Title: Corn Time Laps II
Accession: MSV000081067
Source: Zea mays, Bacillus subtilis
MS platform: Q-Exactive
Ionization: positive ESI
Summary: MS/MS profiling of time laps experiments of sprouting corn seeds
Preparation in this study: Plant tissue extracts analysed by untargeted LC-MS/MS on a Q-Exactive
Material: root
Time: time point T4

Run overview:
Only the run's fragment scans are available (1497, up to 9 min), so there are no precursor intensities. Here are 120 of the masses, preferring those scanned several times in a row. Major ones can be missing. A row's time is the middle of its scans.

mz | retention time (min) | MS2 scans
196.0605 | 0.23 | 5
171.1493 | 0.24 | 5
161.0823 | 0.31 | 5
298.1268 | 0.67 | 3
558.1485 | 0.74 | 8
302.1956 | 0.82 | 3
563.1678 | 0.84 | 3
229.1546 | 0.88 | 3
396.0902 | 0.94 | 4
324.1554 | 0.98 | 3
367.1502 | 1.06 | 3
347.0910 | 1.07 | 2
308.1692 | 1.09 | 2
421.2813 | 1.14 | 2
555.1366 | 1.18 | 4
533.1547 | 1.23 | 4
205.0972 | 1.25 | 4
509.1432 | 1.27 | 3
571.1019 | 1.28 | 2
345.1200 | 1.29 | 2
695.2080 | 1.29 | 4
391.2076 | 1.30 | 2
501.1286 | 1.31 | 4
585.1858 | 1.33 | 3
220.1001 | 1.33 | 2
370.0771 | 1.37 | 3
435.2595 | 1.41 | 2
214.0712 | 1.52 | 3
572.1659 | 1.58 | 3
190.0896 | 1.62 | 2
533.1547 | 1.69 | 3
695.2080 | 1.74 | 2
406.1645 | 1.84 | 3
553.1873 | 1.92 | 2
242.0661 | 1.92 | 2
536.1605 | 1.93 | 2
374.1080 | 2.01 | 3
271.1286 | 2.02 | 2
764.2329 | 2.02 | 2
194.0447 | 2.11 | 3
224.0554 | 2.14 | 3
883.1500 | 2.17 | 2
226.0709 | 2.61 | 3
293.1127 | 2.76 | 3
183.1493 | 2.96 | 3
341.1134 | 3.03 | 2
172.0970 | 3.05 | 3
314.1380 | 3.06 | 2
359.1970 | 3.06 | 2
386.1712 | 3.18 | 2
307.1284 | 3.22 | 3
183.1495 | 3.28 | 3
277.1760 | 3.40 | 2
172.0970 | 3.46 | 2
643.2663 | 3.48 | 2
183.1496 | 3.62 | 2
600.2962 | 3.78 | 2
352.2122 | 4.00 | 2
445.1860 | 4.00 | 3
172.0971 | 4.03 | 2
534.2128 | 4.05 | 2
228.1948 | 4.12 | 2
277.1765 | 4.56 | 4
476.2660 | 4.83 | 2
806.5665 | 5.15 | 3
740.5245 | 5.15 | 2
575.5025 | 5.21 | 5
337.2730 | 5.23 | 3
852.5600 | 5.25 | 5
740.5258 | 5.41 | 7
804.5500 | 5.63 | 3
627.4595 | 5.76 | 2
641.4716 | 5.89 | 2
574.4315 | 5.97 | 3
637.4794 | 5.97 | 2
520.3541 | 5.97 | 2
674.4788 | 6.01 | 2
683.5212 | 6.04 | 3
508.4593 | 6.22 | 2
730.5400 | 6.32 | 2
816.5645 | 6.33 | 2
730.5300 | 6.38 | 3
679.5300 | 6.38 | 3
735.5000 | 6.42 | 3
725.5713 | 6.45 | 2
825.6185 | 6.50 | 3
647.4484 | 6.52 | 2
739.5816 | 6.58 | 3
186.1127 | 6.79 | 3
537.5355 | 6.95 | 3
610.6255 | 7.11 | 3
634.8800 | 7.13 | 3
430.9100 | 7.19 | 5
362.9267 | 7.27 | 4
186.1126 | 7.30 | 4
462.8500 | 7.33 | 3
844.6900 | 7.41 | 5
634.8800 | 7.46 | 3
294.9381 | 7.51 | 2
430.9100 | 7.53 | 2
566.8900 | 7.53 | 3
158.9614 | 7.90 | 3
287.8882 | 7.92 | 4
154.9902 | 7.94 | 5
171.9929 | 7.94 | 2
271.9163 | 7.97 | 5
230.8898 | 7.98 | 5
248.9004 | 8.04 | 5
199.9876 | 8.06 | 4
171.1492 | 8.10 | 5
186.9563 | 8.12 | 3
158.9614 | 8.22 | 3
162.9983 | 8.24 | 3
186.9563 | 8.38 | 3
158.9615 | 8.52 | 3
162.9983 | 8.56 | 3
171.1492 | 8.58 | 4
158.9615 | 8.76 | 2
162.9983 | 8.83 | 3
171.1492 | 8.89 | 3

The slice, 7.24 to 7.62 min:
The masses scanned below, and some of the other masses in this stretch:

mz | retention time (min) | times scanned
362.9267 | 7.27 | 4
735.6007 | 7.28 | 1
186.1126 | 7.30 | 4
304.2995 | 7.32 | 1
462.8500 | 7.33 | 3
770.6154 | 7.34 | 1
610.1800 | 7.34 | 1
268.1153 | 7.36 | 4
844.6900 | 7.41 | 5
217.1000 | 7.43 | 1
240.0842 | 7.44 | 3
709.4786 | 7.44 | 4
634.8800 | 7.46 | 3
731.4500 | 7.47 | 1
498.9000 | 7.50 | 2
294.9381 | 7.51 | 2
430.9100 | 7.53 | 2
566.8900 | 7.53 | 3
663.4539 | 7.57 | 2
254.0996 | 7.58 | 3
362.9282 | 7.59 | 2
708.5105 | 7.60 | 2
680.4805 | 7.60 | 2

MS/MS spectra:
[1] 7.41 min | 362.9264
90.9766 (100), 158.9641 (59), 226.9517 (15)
Reads as salt cluster ion. Estimated probability 0.94.

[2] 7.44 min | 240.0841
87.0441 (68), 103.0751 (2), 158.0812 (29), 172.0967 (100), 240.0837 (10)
By mass alone: 87.0441 C4H7O2+. Tentative formulas, best first: C9H15NNaO5+, score 0.16.

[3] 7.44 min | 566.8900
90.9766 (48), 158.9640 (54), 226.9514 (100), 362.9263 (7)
Reads as salt cluster ion. Estimated probability 0.80.

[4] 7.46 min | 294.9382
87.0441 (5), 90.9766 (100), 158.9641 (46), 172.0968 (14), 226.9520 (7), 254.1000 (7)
Reads as salt cluster ion. Estimated probability 0.80.

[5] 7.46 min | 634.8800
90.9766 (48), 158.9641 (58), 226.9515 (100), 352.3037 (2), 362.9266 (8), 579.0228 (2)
Reads as salt cluster ion. Estimated probability 0.80.

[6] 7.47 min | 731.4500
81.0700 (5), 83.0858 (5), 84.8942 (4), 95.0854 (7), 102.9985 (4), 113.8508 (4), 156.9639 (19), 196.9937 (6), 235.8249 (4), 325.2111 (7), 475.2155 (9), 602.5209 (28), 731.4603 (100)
By mass alone: 95.0854 C7H11+, 83.0858 C6H11+, 81.0700 C6H9+.

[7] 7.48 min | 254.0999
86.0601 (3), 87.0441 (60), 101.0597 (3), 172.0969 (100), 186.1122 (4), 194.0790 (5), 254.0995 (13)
Tentatively 2-[acetyl(2-acetyloxyethyl)amino]ethyl acetate, CC(=O)OCCN(CCOC(C)=O)C(C)=O (C10H17NO5, [M+Na]+). Estimated probability 0.65. Likely class: Carboxylic acids and derivatives.
Candidates for C10H17NO5 [M+Na]+, with the chance of each: 2-[acetyl(2-acetyloxyethyl)amino]ethyl acetate, CC(=O)OCCN(CCOC(C)=O)C(C)=O (0.65); none of these (0.35)
Peak assignments: 87.0441 C4H7O2+ (C6H10NNaO3 lost); 172.0969 C8H14NO3+ (C2H3NaO2 lost); 194.0790 C8H13NNaO3+ (C2H4O2 lost); 254.0995 C10H17NNaO5+ precursor

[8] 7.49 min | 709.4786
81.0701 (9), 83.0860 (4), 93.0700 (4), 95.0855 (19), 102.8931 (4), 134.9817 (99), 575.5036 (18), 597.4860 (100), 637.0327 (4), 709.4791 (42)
Likely formula C38H71O8P ([M+Na]+, ion C38H71NaO8P+). Estimated probability 0.98. Likely class: Glycerophospholipids.
Peak assignments: 81.0701 C6H9+; 83.0860 C6H11+; 95.0855 C7H11+; 134.9817 CH5NaO4P+; 709.4791 C38H71NaO8P+ precursor

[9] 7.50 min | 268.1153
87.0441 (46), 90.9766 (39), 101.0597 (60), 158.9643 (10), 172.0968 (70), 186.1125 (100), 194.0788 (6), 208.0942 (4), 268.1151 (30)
Likely formula C11H19NO5 ([M+Na]+, ion C11H19NNaO5+). Estimated probability 0.82. Likely class: Carboxylic acids and derivatives. This ion alone may not settle the call.
Peak assignments: 87.0441 C4H7O2+ (C7H12NNaO3 lost); 101.0597 C5H9O2+ (C6H10NNaO3 lost); 172.0968 C8H14NO3+ (C3H5NaO2 lost); 186.1125 C9H16NO3+ (C2H3NaO2 lost); 194.0788 C8H13NNaO3+ (C3H6O2 lost); 208.0942 C9H15NNaO3+ (C2H4O2 lost); 268.1151 C11H19NNaO5+ precursor

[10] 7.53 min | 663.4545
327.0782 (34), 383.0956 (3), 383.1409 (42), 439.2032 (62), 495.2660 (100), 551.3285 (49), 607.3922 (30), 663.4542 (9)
[M+H]+ of C42H63O4P; probably Tris(2,4-di-tert-butylphenyl)phosphate, CC(C)(C)c1ccc(OP(=O)(Oc2ccc(C(C)(C)C)cc2C(C)(C)C)Oc2ccc(C(C)(C)C)cc2C(C)(C)C)c(C(C)(C)C)c1 or a near isomer. Estimated probability 0.72. Likely class: Organic phosphoric acids and derivatives.
Candidates for C42H63O4P [M+H]+, with the chance of each: Tris(2,4-di-tert-butylphenyl)phosphate, CC(C)(C)c1ccc(OP(=O)(Oc2ccc(C(C)(C)C)cc2C(C)(C)C)Oc2ccc(C(C)(C)C)cc2C(C)(C)C)c(C(C)(C)C)c1 (0.38); tris(3,5-ditert-butylphenyl) phosphate, CC(C)(C)c1cc(OP(=O)(Oc2cc(C(C)(C)C)cc(C(C)(C)C)c2)Oc2cc(C(C)(C)C)cc(C(C)(C)C)c2)cc(C(C)(C)C)c1 (0.04); none of these (0.58)
Peak assignments: 327.0782 C18H16O4P+; 383.1409 C22H24O4P+; 439.2032 C26H32O4P+; 495.2660 C30H40O4P+ (C12H24 lost); 551.3285 C34H48O4P+ (C8H16 lost); 607.3922 C38H56O4P+ (C4H8 lost); 663.4542 C42H64O4P+ precursor

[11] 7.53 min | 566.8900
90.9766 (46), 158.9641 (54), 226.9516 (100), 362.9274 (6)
Reads as salt cluster ion. Estimated probability 0.80.

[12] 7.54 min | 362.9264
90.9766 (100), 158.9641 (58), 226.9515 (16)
Reads as salt cluster ion. Estimated probability 0.94.

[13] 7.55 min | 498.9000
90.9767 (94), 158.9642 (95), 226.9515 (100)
Reads as salt cluster ion. Estimated probability 0.96.

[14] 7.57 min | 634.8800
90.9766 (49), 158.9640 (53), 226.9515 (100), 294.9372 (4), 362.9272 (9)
Reads as salt cluster ion. Estimated probability 0.80.

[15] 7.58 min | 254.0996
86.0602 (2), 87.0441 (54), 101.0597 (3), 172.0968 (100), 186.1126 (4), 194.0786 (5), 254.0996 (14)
Tentatively 2-[acetyl(2-acetyloxyethyl)amino]ethyl acetate, CC(=O)OCCN(CCOC(C)=O)C(C)=O (C10H17NO5, [M+Na]+). Estimated probability 0.65. Likely class: Carboxylic acids and derivatives.
Candidates for C10H17NO5 [M+Na]+, with the chance of each: 2-[acetyl(2-acetyloxyethyl)amino]ethyl acetate, CC(=O)OCCN(CCOC(C)=O)C(C)=O (0.65); none of these (0.35)
Peak assignments: 87.0441 C4H7O2+ (C6H10NNaO3 lost); 172.0968 C8H14NO3+ (C2H3NaO2 lost); 186.1126 C9H16NO3+ (CHNaO2 lost); 194.0786 C8H13NNaO3+ (C2H4O2 lost); 254.0996 C10H17NNaO5+ precursor

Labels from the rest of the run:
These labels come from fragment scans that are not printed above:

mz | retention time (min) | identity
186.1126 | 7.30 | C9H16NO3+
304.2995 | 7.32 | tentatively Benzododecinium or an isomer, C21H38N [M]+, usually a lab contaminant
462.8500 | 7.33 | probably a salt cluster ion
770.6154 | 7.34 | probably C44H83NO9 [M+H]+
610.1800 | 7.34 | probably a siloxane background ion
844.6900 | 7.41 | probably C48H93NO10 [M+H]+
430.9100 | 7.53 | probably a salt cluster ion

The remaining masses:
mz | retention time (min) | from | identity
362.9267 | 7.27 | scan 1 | probably a salt cluster ion
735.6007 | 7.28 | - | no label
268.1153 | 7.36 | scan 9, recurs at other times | probably C11H19NO5 [M+Na]+ (perhaps background, or a peak's tail)
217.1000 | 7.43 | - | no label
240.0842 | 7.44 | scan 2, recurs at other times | no label (perhaps background, or a peak's tail)
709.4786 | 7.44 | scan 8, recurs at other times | probably C38H71O8P [M+Na]+ (perhaps background, or a peak's tail)
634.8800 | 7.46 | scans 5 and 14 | probably a salt cluster ion
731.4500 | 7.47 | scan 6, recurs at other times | no label (perhaps background, or a peak's tail)
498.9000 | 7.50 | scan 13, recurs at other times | probably a salt cluster ion (perhaps background, or a peak's tail)
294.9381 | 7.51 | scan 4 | probably a salt cluster ion
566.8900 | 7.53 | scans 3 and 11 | probably a salt cluster ion
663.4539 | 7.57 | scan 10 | likely Tris(2,4-di-tert-butylphenyl)phosphate or an isomer, C42H63O4P [M+H]+, usually a lab contaminant
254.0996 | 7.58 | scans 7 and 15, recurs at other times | tentatively 2-[acetyl(2-acetyloxyethyl)amino]ethyl acetate, C10H17NO5 [M+Na]+, usually a lab contaminant (perhaps background, or a peak's tail)
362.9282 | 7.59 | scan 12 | probably a salt cluster ion
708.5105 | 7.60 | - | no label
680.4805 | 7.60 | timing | probably [M+NH4]+ of the molecule that gives 663.4539 (likely Tris(2,4-di-tert-butylphenyl)phosphate or an isomer), usually a lab contaminant

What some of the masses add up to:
- At 7.57 min, 2 masses probably come from one molecule, likely Tris(2,4-di-tert-butylphenyl)phosphate or an isomer (C42H63O4P), usually a lab contaminant: 663.4539 [M+H]+ and 680.4805 [M+NH4]+.